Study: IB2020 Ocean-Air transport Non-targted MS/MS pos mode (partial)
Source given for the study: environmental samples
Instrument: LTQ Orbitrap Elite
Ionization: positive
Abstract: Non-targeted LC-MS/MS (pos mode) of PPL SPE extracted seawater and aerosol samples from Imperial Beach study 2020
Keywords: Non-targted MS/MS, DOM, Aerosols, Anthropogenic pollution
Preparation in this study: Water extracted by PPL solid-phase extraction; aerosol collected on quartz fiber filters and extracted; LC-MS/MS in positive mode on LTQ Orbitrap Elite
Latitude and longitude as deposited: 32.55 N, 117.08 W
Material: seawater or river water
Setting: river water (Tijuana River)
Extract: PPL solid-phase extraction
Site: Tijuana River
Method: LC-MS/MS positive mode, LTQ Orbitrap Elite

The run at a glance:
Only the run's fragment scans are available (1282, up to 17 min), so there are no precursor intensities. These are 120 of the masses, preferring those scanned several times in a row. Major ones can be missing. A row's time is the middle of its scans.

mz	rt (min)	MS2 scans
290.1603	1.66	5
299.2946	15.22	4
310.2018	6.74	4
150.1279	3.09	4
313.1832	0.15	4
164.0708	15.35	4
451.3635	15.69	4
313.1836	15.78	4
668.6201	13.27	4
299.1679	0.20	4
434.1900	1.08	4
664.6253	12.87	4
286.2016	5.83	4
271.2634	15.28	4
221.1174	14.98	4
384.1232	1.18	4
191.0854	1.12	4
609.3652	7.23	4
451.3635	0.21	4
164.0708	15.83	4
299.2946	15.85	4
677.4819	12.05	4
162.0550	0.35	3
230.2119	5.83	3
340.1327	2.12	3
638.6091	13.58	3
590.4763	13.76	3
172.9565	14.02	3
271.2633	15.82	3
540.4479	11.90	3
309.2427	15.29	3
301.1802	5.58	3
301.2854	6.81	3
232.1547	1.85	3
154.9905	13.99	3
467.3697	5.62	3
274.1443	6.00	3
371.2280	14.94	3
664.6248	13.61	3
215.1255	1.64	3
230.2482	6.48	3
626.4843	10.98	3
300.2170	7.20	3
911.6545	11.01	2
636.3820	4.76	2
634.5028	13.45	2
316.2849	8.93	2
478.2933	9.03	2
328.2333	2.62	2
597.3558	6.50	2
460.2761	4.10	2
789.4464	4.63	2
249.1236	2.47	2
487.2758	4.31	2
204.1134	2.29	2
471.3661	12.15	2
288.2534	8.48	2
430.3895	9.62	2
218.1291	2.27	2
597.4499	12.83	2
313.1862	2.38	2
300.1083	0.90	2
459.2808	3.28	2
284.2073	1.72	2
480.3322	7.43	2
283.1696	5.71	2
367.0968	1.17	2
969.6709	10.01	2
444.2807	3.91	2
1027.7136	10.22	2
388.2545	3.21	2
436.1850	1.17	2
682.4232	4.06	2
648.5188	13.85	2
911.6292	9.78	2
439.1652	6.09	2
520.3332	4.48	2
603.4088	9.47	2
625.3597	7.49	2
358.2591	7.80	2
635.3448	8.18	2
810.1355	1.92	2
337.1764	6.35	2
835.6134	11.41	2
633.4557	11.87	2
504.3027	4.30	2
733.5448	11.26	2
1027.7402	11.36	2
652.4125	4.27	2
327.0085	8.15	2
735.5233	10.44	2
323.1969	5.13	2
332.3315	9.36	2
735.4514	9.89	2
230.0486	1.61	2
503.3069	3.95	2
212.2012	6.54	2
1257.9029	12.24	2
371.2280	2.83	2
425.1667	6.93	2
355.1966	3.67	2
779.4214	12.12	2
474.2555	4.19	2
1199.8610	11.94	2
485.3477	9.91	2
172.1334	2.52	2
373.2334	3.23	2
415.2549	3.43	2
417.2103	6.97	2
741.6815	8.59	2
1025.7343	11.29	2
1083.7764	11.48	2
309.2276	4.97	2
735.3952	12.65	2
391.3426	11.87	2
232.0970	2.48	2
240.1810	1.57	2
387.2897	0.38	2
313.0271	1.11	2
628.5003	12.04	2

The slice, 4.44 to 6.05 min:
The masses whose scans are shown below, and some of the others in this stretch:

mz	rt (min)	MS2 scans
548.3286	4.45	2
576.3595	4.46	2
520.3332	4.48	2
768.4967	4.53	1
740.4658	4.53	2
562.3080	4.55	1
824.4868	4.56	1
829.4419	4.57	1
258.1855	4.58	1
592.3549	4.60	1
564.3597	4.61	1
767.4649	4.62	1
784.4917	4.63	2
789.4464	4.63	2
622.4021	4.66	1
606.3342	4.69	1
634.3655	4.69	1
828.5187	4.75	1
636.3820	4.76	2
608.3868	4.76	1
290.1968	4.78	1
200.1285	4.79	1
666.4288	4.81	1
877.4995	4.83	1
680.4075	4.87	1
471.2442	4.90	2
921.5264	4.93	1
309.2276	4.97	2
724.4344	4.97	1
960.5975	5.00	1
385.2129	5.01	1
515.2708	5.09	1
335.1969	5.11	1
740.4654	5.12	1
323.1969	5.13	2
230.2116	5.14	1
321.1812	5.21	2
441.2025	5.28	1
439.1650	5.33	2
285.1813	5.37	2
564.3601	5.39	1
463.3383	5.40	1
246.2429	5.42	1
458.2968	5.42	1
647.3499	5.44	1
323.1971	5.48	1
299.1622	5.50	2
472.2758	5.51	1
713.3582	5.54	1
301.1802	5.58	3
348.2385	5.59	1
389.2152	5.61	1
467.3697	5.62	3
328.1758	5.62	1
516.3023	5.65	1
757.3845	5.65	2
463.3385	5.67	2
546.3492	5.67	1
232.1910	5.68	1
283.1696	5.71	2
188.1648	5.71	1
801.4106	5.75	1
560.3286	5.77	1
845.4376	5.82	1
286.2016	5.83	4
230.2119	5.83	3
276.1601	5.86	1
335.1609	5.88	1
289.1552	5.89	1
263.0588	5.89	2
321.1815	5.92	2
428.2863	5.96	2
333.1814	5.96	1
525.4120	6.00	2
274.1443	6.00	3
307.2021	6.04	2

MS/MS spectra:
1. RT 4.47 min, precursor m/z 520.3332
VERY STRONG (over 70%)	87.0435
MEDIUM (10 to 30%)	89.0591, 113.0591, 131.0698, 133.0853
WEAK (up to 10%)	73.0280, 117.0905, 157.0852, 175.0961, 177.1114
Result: Likely undecaethylene glycol, OCCOCCOCCOCCOCCOCCOCCOCCOCCOCCOCCO (C22H46O12, [M+NH4]+). Class: Organooxygen compounds.
Fragment ions:
m/z 87.0435 C4H7O2+
m/z 89.0591 C4H9O2+ (*CCOCCO)
m/z 113.0591 C6H9O2+
m/z 117.0905 C6H13O2+
m/z 131.0698 C6H11O3+
m/z 133.0853 C6H13O3+ (*CCOCCOCCO)
m/z 157.0852 C8H13O3+
m/z 175.0961 C8H15O4+
m/z 177.1114 C8H17O4+ (*CCOCCOCCOCCO)
Candidates for C22H46O12 [M+NH4]+, with the chance of each:
71% undecaethylene glycol, OCCOCCOCCOCCOCCOCCOCCOCCOCCOCCOCCO
29% none of these

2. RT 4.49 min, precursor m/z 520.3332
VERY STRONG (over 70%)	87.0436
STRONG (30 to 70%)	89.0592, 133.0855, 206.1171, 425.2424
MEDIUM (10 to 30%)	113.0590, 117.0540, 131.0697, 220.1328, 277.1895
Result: Best ion formula, uncertain: C22H50NO12+. Class: Organooxygen compounds.
Fragment ions:
m/z 87.0436 C4H7O2+
m/z 89.0592 C4H9O2+
m/z 113.0590 C6H9O2+
m/z 117.0540 C5H9O3+
m/z 131.0697 C6H11O3+
m/z 133.0855 C6H13O3+
m/z 206.1171 C12H16NO2+
m/z 220.1328 C13H18NO2+

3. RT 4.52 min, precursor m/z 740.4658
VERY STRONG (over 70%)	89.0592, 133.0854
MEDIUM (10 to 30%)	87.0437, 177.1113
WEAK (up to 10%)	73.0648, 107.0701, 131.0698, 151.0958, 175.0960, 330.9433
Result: Likely HO-PEG16-OH, OCCOCCOCCOCCOCCOCCOCCOCCOCCOCCOCCOCCOCCOCCOCCOCCO (C32H66O17, [M+NH4]+). Class: Organooxygen compounds.
Fragment ions:
m/z 87.0437 C4H7O2+
m/z 89.0592 C4H9O2+ (*CCOCCO)
m/z 107.0701 C4H11O3+ (*OCCOCCO)
m/z 131.0698 C6H11O3+
m/z 133.0854 C6H13O3+ (*CCOCCOCCO)
m/z 151.0958 C6H15O4+ (*OCCOCCOCCO)
m/z 177.1113 C8H17O4+ (*CCOCCOCCOCCO)
Candidates for C32H66O17 [M+NH4]+, with the chance of each:
82% HO-PEG16-OH, OCCOCCOCCOCCOCCOCCOCCOCCOCCOCCOCCOCCOCCOCCOCCOCCO
18% none of these

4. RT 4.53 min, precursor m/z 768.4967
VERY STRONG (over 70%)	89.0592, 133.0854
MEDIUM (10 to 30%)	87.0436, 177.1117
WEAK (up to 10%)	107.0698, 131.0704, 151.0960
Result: Ion C34H74NO17+, likely [M+NH4]+ of C34H70O17; structure open. Class: Organooxygen compounds.
Fragment ions:
m/z 87.0436 C4H7O2+
m/z 89.0592 C4H9O2+
m/z 107.0698 C4H11O3+
m/z 131.0704 C6H11O3+
m/z 133.0854 C6H13O3+
m/z 151.0960 C6H15O4+
m/z 177.1117 C8H17O4+
Candidates for C34H70O17 [M+NH4]+, with the chance of each:
7% CCC(CO)(COCCOCCOCCOCCOCCOCCOCCO)COCCOCCOCCOCCOCCOCCOCCO (in silico)
4% CCC(COCCOCCOCCOCCO)(COCCOCCOCCOCCOCCO)COCCOCCOCCOCCOCCO (in silico)
89% none of these

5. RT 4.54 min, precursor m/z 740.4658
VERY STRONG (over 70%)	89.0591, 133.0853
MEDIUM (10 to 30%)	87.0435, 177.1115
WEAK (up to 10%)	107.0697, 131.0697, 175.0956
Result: Likely HO-PEG16-OH, OCCOCCOCCOCCOCCOCCOCCOCCOCCOCCOCCOCCOCCOCCOCCOCCO (C32H66O17, [M+NH4]+). Class: Organooxygen compounds.
Fragment ions:
m/z 87.0435 C4H7O2+
m/z 89.0591 C4H9O2+ (*CCOCCO)
m/z 107.0697 C4H11O3+ (*OCCOCCO)
m/z 131.0697 C6H11O3+
m/z 133.0853 C6H13O3+ (*CCOCCOCCO)
m/z 175.0956 C8H15O4+
m/z 177.1115 C8H17O4+ (*CCOCCOCCOCCO)
Candidates for C32H66O17 [M+NH4]+, with the chance of each:
84% HO-PEG16-OH, OCCOCCOCCOCCOCCOCCOCCOCCOCCOCCOCCOCCOCCOCCOCCOCCO
16% none of these

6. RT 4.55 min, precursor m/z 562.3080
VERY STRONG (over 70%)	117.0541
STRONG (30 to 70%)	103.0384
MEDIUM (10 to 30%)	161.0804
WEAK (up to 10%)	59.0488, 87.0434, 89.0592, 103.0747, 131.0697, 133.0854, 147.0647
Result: Tentatively COC(=O)COCCOCCOCCOCCOCCOCCOCCOCCOCCOCC(=O)O (C23H44O14, [M+NH4]+). Class: Carboxylic acids and derivatives.
Fragment ions:
m/z 59.0488 C3H7O+
m/z 89.0592 C4H9O2+
m/z 103.0384 C4H7O3+
m/z 117.0541 C5H9O3+
m/z 133.0854 C6H13O3+
m/z 147.0647 C6H11O4+
m/z 161.0804 C7H13O4+
Candidates for C23H44O14 [M+NH4]+, with the chance of each:
63% COC(=O)COCCOCCOCCOCCOCCOCCOCCOCCOCCOCC(=O)O
37% none of these

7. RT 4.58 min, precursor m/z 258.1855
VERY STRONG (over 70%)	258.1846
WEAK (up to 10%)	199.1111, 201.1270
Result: The ion is C17H24NO+.
Fragment ions:
m/z 199.1111 C14H15O+ (loss of C3H9N)
m/z 201.1270 C14H17O+ (loss of C3H7N)
m/z 258.1846 C17H24NO+ (precursor)

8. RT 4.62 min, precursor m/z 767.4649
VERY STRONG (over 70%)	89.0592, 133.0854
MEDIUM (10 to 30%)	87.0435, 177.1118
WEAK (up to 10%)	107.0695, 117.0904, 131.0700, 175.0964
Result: Likely HO-PEG17-OH, OCCOCCOCCOCCOCCOCCOCCOCCOCCOCCOCCOCCOCCOCCOCCOCCOCCO (C34H70O18, [M+H]+). Class: Organooxygen compounds.
Fragment ions:
m/z 87.0435 C4H7O2+
m/z 89.0592 C4H9O2+ (*CCOCCO)
m/z 107.0695 C4H11O3+ (*OCCOCCO)
m/z 131.0700 C6H11O3+
m/z 133.0854 C6H13O3+ (*CCOCCOCCO)
m/z 177.1118 C8H17O4+ (*CCOCCOCCOCCO)
Candidates for C34H70O18 [M+H]+, with the chance of each:
80% HO-PEG17-OH, OCCOCCOCCOCCOCCOCCOCCOCCOCCOCCOCCOCCOCCOCCOCCOCCOCCO
20% none of these

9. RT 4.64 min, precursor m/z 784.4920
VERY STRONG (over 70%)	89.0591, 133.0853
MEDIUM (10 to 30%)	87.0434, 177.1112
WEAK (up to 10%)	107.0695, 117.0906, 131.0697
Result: Appears at about the same time as scan 8, and the two masses fit one molecule, C34H70O18, as [M+H]+ there and [M+NH4]+ here. Likely HO-PEG17-OH, OCCOCCOCCOCCOCCOCCOCCOCCOCCOCCOCCOCCOCCOCCOCCOCCOCCO (C34H70O18, [M+NH4]+). Class: Organooxygen compounds.
Fragment ions:
m/z 87.0434 C4H7O2+
m/z 89.0591 C4H9O2+ (*CCOCCO)
m/z 107.0695 C4H11O3+ (*OCCOCCO)
m/z 131.0697 C6H11O3+
m/z 133.0853 C6H13O3+ (*CCOCCOCCO)
m/z 177.1112 C8H17O4+ (*CCOCCOCCOCCO)
Candidates for C34H70O18 [M+NH4]+, with the chance of each:
87% HO-PEG17-OH, OCCOCCOCCOCCOCCOCCOCCOCCOCCOCCOCCOCCOCCOCCOCCOCCOCCO
13% none of these

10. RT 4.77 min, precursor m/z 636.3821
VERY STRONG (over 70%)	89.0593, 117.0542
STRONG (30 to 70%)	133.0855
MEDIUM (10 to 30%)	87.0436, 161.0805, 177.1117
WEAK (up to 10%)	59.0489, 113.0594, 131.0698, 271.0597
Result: Likely COC(=O)COCCOCCOCCOCCOCCOCCOCCOCCOCCOCCOCCOCCO (C27H54O15, [M+NH4]+). Class: Carboxylic acids and derivatives.
Fragment ions:
m/z 59.0489 C3H7O+
m/z 87.0436 C4H7O2+
m/z 89.0593 C4H9O2+ (*CCOCCO)
m/z 113.0594 C6H9O2+
m/z 117.0542 C5H9O3+
m/z 131.0698 C6H11O3+
m/z 133.0855 C6H13O3+ (*CCOCCOCCO)
m/z 161.0805 C7H13O4+
m/z 177.1117 C8H17O4+ (*CCOCCOCCOCCO)
m/z 271.0597 C15H11O5+
Candidates for C27H54O15 [M+NH4]+, with the chance of each:
73% COC(=O)COCCOCCOCCOCCOCCOCCOCCOCCOCCOCCOCCOCCO
6% O=C(O)CCOCCOCCOCCOCCOCCOCCOCCOCCOCCOCCOCCOCCO
21% none of these

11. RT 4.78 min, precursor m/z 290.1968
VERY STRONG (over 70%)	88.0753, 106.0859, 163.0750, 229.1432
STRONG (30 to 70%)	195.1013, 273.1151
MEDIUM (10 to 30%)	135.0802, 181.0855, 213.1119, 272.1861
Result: Ion C14H28NO5+, likely [M+H]+ of C14H27NO5; structure open. A better scan would help confirm this.
Fragment ions:
m/z 88.0753 C4H10NO+
m/z 106.0859 C4H12NO2+
m/z 135.0802 C9H11O+
m/z 195.1013 C11H15O3+
m/z 213.1119 C11H17O4+
m/z 229.1432 C12H21O4+ (loss of C2H7NO)
Candidates for C14H27NO5 [M+H]+, with the chance of each:
10% O=C(O)CCCCCCCCC(=O)OCCNCCO (in silico)
3% 10-[bis(2-hydroxyethyl)amino]-10-oxodecanoic acid, O=C(O)CCCCCCCCC(=O)N(CCO)CCO (in silico)
87% none of these

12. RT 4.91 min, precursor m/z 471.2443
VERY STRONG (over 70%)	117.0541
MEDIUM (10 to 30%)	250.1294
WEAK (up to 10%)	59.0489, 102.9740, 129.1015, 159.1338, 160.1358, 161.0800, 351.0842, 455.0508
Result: Best ion formula, uncertain: C20H39O12+.
Fragment ions:
m/z 59.0489 C3H7O+
m/z 117.0541 C5H9O3+
m/z 161.0800 C7H13O4+
Candidates for C20H38O12 [M+H]+, with the chance of each:
43% O=C(O)CCOCCOCCOCCOCCOCCOCCOCCOCCC(=O)O
4% COC(=O)COCCOCCOCCOCCOCCOCCOCCOCC(=O)OC
4% COC(=O)COCCOCCOCCOCCOCCOCCOCCOCCC(=O)O
49% none of these

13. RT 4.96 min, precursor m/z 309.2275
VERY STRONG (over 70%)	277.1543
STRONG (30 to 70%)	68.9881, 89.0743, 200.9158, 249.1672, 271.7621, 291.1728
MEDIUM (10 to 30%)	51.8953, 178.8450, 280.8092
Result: The ion is C15H33O6+. A better scan would help confirm this.

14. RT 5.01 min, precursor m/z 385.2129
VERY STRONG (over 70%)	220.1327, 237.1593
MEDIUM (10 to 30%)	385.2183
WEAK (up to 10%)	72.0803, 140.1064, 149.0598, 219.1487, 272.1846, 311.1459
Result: The ion is C22H29N2O4+.
Fragment ions:
m/z 72.0803 C4H10N+
m/z 140.1064 C8H14NO+
m/z 149.0598 C9H9O2+
m/z 220.1327 C13H18NO2+
m/z 237.1593 C13H21N2O2+

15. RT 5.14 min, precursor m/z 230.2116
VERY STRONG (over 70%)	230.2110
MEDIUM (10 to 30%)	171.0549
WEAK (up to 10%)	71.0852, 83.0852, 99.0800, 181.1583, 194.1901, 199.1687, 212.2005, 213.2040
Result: Ion C13H28NO2+, likely [M+H]+ of C13H27NO2; structure open.

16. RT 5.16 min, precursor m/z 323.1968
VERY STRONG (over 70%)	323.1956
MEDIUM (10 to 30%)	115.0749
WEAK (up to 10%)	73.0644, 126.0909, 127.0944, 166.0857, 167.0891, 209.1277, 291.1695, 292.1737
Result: The ion is C17H27N2O4+.
Fragment ions:
m/z 73.0644 C4H9O+
m/z 115.0749 C6H11O2+
m/z 126.0909 C7H12NO+
m/z 166.0857 C9H12NO2+
m/z 209.1277 C11H17N2O2+
m/z 291.1695 C16H23N2O3+ (loss of CH4O)
m/z 323.1956 C17H27N2O4+ (precursor)

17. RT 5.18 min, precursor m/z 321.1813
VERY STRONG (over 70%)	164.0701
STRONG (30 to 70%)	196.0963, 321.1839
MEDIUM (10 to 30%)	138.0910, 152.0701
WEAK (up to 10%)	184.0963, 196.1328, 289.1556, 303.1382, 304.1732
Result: Ion C17H25N2O4+, likely [M+H]+ of C17H24N2O4; structure open. A better scan would help confirm this.
Fragment ions:
m/z 138.0910 C8H12NO+
m/z 152.0701 C8H10NO2+
m/z 164.0701 C9H10NO2+
m/z 184.0963 C9H14NO3+
m/z 196.0963 C10H14NO3+
m/z 196.1328 C11H18NO2+

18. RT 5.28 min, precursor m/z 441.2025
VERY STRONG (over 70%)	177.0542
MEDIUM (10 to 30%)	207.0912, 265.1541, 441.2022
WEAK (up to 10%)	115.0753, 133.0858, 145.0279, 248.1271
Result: Best structure, with high confidence: Diferuloyl putrescine, COc1cc(C=CC(=O)NCCCCNC(=O)C=Cc2ccc(O)c(OC)c2)ccc1O (C24H28N2O6, [M+H]+). Class: Cinnamic acids and derivatives.
Fragment ions:
m/z 145.0279 C9H5O2+
m/z 177.0542 C10H9O3+ feruloyl acylium
m/z 207.0912 C14H11N2+
m/z 248.1271 C14H18NO3+ (*CCCCNC(=O)C=Cc1ccc(O)c(OC)c1)
m/z 265.1541 C14H21N2O3+ (*NCCCCNC(=O)C=Cc1ccc(O)c(OC)c1)
m/z 441.2022 C24H29N2O6+ (precursor)
Candidates for C24H28N2O6 [M+H]+, with the chance of each:
91% Diferuloyl putrescine, COc1cc(C=CC(=O)NCCCCNC(=O)C=Cc2ccc(O)c(OC)c2)ccc1O
9% none of these

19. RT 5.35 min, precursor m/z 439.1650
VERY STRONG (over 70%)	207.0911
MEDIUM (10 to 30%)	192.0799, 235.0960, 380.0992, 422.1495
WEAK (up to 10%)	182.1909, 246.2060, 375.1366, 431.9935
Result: Ion C22H24ClN6O2+, likely [M+H]+ of C22H23ClN6O2; structure open. Class: Azoles.
Fragment ions:
m/z 192.0799 C14H10N+
m/z 207.0911 C14H11N2+
m/z 235.0960 C14H11N4+
Candidates for C22H23ClN6O2 [M+H]+, with the chance of each:
18% CCCC(O)c1nc(Cl)c(CO)n1Cc1ccc(-c2ccccc2-c2nn[nH]n2)cc1
13% CC(O)CCc1nc(Cl)c(CO)n1Cc1ccc(-c2ccccc2-c2nn[nH]n2)cc1
6% CCCCc1nc(Cl)c(C(O)O)n1Cc1ccc(-c2ccccc2-c2nn[nH]n2)cc1
63% none of these

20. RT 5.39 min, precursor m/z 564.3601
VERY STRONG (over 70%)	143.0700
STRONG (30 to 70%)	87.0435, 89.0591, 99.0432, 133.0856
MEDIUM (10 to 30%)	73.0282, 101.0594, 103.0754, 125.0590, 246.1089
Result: Ion C24H54NO13+, likely [M+NH4]+ of C24H50O13; structure open. Class: Organooxygen compounds.
Fragment ions:
m/z 73.0282 C3H5O2+
m/z 87.0435 C4H7O2+
m/z 89.0591 C4H9O2+
m/z 99.0432 C5H7O2+
m/z 101.0594 C5H9O2+
m/z 103.0754 C5H11O2+
m/z 125.0590 C7H9O2+
m/z 133.0856 C6H13O3+
m/z 143.0700 C7H11O3+
Candidates for C24H50O13 [M+NH4]+, with the chance of each:
20% dodecaethylene glycol, OCCOCCOCCOCCOCCOCCOCCOCCOCCOCCOCCOCCO
80% none of these

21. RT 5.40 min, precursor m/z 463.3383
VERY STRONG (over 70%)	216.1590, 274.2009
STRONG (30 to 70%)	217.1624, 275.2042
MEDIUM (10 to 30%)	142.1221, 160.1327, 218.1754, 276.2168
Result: By mass alone: 160.1327 C8H18NO2+, 142.1221 C8H16NO+.

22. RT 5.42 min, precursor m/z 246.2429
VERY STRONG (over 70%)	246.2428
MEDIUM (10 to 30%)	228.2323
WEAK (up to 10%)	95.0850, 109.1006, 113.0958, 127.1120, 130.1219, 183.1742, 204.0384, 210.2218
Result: The ion is C14H32NO2+.
Fragment ions:
m/z 95.0850 C7H11+
m/z 109.1006 C8H13+
m/z 113.0958 C7H13O+
m/z 127.1120 C8H15O+
m/z 130.1219 C7H16NO+
m/z 183.1742 C12H23O+
m/z 228.2323 C14H30NO+ (loss of H2O)
m/z 246.2428 C14H32NO2+ (precursor)

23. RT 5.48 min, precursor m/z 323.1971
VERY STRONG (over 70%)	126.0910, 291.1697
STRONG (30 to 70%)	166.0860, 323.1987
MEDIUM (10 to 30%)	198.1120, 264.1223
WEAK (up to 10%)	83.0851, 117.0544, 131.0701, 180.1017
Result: Candidate ion formulas, none certain: C17H27N2O4+, score 0.64. Under C17H27N2O4+: assigned product ions: 291.1697 C16H23N2O3+, 264.1223 C14H18NO4+, 198.1120 C10H16NO3+, 180.1017 C10H14NO2+, 166.0860 C9H12NO2+, 131.0701 C6H11O3+, 126.0910 C7H12NO+, 117.0544 C5H9O3+, 83.0851 C6H11+. Neutral losses: CH4O to 291.1697, C3H9N to 264.1223.

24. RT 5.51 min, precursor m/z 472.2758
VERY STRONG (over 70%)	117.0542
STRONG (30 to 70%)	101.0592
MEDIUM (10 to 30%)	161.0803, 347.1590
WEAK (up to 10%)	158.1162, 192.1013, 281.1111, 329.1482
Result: Ion C20H42NO11+, likely [M+NH4]+ of C20H38O11; structure open.
Fragment ions:
m/z 101.0592 C5H9O2+
m/z 117.0542 C5H9O3+
m/z 161.0803 C7H13O4+
Candidates for C20H38O11 [M+NH4]+, with the chance of each:
12% CCOC(=O)CCOCCOCCOCCOCCOCCOCCOCC(=O)OC
5% COC(=O)COCCOCCOCCOCCOCCOCCOCCOCC(C)=O (in silico)
3% COC(=O)CCCOCCOCCOCCOCCOCCOCCOCC(=O)OC (in silico)
80% none of these

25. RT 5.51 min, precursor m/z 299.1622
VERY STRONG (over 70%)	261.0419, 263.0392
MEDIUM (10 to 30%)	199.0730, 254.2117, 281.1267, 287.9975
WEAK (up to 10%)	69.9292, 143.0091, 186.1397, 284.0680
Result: Best ion formula, uncertain: C12H28O6P+. A better scan would help confirm this.

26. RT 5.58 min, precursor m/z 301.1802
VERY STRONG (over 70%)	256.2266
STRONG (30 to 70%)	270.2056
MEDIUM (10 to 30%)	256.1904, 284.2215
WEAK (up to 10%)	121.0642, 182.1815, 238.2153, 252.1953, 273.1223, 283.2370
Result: Best ion formula, uncertain: C19H25O3+. A better scan would help confirm this.

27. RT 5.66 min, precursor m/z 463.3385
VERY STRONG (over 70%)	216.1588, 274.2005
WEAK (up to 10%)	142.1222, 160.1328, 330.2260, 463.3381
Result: Candidate ion formulas, none certain: C23H47N2O7+, score 0.82. Under C23H47N2O7+: fragments: 274.2005 C14H28NO4+, 216.1588 C11H22NO3+, 160.1328 C8H18NO2+, 142.1222 C8H16NO+.

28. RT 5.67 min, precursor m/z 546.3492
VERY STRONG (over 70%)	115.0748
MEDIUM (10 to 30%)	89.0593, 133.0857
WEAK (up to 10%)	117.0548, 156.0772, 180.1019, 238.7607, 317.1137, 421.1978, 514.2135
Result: Best ion formula, uncertain: C24H52NO12+.
Fragment ions:
m/z 89.0593 C4H9O2+
m/z 115.0748 C6H11O2+
m/z 117.0548 C5H9O3+
m/z 133.0857 C6H13O3+
m/z 180.1019 C10H14NO2+

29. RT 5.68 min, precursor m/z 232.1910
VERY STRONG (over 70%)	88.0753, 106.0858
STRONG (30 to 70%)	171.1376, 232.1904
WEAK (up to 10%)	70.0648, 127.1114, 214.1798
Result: Likely N,N-bis(2-hydroxyethyl)octanamide, CCCCCCCC(=O)N(CCO)CCO (C12H25NO3, [M+H]+). Class: Fatty Acyls.
Fragment ions:
m/z 88.0753 C4H10NO+
m/z 106.0858 C4H12NO2+ (*N(CCO)CCO)
m/z 127.1114 C8H15O+ (*C(=O)CCCCCCC)
m/z 171.1376 C10H19O2+ (loss of C2H7NO)
m/z 214.1798 C12H24NO2+ (loss of H2O)
m/z 232.1904 C12H26NO3+ (precursor)
Candidates for C12H25NO3 [M+H]+, with the chance of each:
78% N,N-bis(2-hydroxyethyl)octanamide, CCCCCCCC(=O)N(CCO)CCO
22% none of these

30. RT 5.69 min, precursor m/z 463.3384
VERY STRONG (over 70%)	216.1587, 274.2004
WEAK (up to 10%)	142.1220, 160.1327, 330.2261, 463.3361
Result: Candidate ion formulas, none certain: C23H47N2O7+, score 0.84. Under C23H47N2O7+: fragment formulas: 330.2261 C17H32NO5+, 274.2004 C14H28NO4+, 216.1587 C11H22NO3+, 160.1327 C8H18NO2+, 142.1220 C8H16NO+.

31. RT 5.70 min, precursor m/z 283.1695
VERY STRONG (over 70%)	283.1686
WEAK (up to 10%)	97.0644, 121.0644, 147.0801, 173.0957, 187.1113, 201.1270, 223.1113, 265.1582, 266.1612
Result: The ion is C19H23O2+. Class: Steroids and steroid derivatives.
Fragment ions:
m/z 97.0644 C6H9O+
m/z 121.0644 C8H9O+
m/z 147.0801 C10H11O+
m/z 173.0957 C12H13O+
m/z 187.1113 C13H15O+ (loss of C6H8O)
m/z 201.1270 C14H17O+ (loss of C5H6O)
m/z 223.1113 C16H15O+ (loss of C3H8O)
m/z 265.1582 C19H21O+ (loss of H2O)
m/z 283.1686 C19H23O2+ (precursor)

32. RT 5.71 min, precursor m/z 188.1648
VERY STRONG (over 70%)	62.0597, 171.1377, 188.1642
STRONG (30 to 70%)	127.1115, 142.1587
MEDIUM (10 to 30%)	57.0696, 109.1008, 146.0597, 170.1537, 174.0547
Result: Tentatively NAE 8:0, CCCCCCCC(=O)NCCO (C10H21NO2, [M+H]+). Class: Organonitrogen compounds.
Fragment ions:
m/z 57.0696 C4H9+
m/z 62.0597 C2H8NO+
m/z 109.1008 C8H13+
m/z 127.1115 C8H15O+ (loss of C2H7NO)
m/z 142.1587 C9H20N+ (loss of CH2O2)
m/z 170.1537 C10H20NO+ (loss of H2O)
m/z 171.1377 C10H19O2+ (loss of NH3)
m/z 188.1642 C10H22NO2+ (precursor)
Candidates for C10H21NO2 [M+H]+, with the chance of each:
53% NAE 8:0, CCCCCCCC(=O)NCCO
3% 2-aminoethyl octanoate, CCCCCCCC(=O)OCCN (in silico)
44% none of these

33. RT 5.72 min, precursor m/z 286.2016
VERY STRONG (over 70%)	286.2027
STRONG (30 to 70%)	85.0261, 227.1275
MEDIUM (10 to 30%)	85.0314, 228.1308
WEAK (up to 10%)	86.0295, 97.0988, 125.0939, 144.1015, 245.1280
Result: Neutral losses: C3H9N to 227.1275. By mass alone: 144.1015 C7H14NO2+.

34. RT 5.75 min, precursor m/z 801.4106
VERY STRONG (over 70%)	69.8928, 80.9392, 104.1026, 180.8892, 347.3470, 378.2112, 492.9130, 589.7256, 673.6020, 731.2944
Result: Best ion formula, uncertain: C34H66NaO19+. This ion alone may not settle the call.

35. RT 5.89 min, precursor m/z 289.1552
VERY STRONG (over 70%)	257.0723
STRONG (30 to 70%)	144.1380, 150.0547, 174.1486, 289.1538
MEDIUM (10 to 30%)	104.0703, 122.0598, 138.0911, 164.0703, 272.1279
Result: The ion is C16H21N2O3+. A better scan would help confirm this.

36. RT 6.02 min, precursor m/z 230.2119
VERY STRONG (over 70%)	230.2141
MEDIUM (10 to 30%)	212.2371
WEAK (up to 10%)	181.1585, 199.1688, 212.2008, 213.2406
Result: Best ion formula, uncertain: C13H28NO2+.

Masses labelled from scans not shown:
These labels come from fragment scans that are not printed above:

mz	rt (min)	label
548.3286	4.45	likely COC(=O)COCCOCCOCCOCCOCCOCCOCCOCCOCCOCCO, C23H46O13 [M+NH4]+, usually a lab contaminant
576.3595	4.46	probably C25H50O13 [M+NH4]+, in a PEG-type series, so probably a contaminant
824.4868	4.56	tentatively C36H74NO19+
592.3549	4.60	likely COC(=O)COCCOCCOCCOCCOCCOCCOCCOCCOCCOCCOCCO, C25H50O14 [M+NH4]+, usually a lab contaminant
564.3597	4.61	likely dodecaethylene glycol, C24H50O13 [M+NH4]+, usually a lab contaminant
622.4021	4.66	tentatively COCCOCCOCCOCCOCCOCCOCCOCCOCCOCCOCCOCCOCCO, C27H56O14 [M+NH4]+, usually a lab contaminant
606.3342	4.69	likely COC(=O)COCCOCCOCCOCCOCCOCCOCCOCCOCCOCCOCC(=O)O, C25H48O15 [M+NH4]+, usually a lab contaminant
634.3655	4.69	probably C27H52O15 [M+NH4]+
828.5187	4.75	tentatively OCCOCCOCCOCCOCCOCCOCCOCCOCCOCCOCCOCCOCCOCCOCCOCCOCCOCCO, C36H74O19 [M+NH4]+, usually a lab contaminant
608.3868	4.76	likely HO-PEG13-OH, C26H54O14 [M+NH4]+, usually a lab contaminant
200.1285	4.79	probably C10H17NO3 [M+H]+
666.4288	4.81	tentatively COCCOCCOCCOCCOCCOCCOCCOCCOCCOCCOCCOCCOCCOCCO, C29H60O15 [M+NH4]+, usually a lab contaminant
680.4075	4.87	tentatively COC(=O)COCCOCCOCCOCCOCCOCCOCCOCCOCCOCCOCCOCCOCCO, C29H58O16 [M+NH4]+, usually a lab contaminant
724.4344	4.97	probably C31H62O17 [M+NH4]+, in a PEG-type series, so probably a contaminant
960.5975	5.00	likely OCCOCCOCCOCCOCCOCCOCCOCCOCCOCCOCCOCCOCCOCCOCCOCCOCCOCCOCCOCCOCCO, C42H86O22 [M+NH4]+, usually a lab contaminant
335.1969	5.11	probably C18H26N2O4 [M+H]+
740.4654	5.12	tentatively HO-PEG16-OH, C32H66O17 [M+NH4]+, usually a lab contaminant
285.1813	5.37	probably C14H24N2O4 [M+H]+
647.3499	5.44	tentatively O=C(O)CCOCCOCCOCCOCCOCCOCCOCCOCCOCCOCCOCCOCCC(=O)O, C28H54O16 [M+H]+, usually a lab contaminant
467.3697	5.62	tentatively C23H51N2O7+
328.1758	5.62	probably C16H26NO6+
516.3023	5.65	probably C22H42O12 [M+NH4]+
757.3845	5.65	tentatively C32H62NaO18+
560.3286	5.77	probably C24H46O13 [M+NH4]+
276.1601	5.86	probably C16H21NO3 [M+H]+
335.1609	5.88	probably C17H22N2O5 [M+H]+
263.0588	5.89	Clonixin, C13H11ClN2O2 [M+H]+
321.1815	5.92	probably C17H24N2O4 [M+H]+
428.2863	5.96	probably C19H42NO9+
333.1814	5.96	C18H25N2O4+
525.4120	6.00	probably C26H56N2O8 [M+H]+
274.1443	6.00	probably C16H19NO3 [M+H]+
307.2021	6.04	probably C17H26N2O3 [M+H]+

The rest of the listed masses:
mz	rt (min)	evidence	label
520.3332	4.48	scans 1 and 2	likely undecaethylene glycol, C22H46O12 [M+NH4]+, usually a lab contaminant
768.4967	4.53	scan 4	probably C34H70O17 [M+NH4]+, in a PEG-type series, so probably a contaminant
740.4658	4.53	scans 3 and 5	likely HO-PEG16-OH, C32H66O17 [M+NH4]+, usually a lab contaminant
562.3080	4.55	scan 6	tentatively COC(=O)COCCOCCOCCOCCOCCOCCOCCOCCOCCOCC(=O)O, C23H44O14 [M+NH4]+, usually a lab contaminant
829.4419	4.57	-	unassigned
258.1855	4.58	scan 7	C17H24NO+
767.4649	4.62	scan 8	likely HO-PEG17-OH, C34H70O18 [M+H]+, usually a lab contaminant
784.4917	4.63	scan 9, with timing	probably [M+NH4]+ of the molecule that gives 767.4649 (likely HO-PEG17-OH), usually a lab contaminant
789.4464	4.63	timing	probably [M+Na]+ of the molecule that gives 767.4649 (likely HO-PEG17-OH), usually a lab contaminant
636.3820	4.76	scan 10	likely COC(=O)COCCOCCOCCOCCOCCOCCOCCOCCOCCOCCOCCOCCO, C27H54O15 [M+NH4]+, usually a lab contaminant
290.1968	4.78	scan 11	probably C14H27NO5 [M+H]+
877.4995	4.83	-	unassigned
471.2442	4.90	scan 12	tentatively C20H39O12+
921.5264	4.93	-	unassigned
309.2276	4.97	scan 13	probably C15H33O6+
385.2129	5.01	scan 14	C22H29N2O4+
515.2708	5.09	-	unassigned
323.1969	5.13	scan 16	C17H27N2O4+
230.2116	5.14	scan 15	probably C13H27NO2 [M+H]+
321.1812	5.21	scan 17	probably C17H24N2O4 [M+H]+
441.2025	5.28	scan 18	Diferuloyl putrescine, C24H28N2O6 [M+H]+
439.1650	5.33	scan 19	probably C22H23ClN6O2 [M+H]+
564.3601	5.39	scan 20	probably C24H50O13 [M+NH4]+
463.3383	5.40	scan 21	unassigned
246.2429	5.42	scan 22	C14H32NO2+
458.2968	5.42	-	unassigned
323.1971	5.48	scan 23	unassigned
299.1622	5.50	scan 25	tentatively C12H28O6P+
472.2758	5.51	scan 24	probably C20H38O11 [M+NH4]+
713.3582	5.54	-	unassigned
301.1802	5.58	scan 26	tentatively C19H25O3+
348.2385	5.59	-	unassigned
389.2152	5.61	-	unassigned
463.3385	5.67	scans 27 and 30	unassigned
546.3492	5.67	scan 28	tentatively C24H52NO12+
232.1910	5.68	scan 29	likely N,N-bis(2-hydroxyethyl)octanamide, C12H25NO3 [M+H]+, usually a lab contaminant
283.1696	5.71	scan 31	C19H23O2+
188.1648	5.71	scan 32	tentatively NAE 8:0, C10H21NO2 [M+H]+
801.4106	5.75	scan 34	tentatively C34H66NaO19+
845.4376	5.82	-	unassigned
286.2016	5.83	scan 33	unassigned
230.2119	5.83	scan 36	tentatively C13H28NO2+
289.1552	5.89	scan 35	probably C16H21N2O3+

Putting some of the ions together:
- At 4.62 min, 3 masses probably come from one molecule, likely HO-PEG17-OH (C34H70O18), usually a lab contaminant: 767.4649 [M+H]+, 789.4464 [M+Na]+ and 784.4917 [M+NH4]+.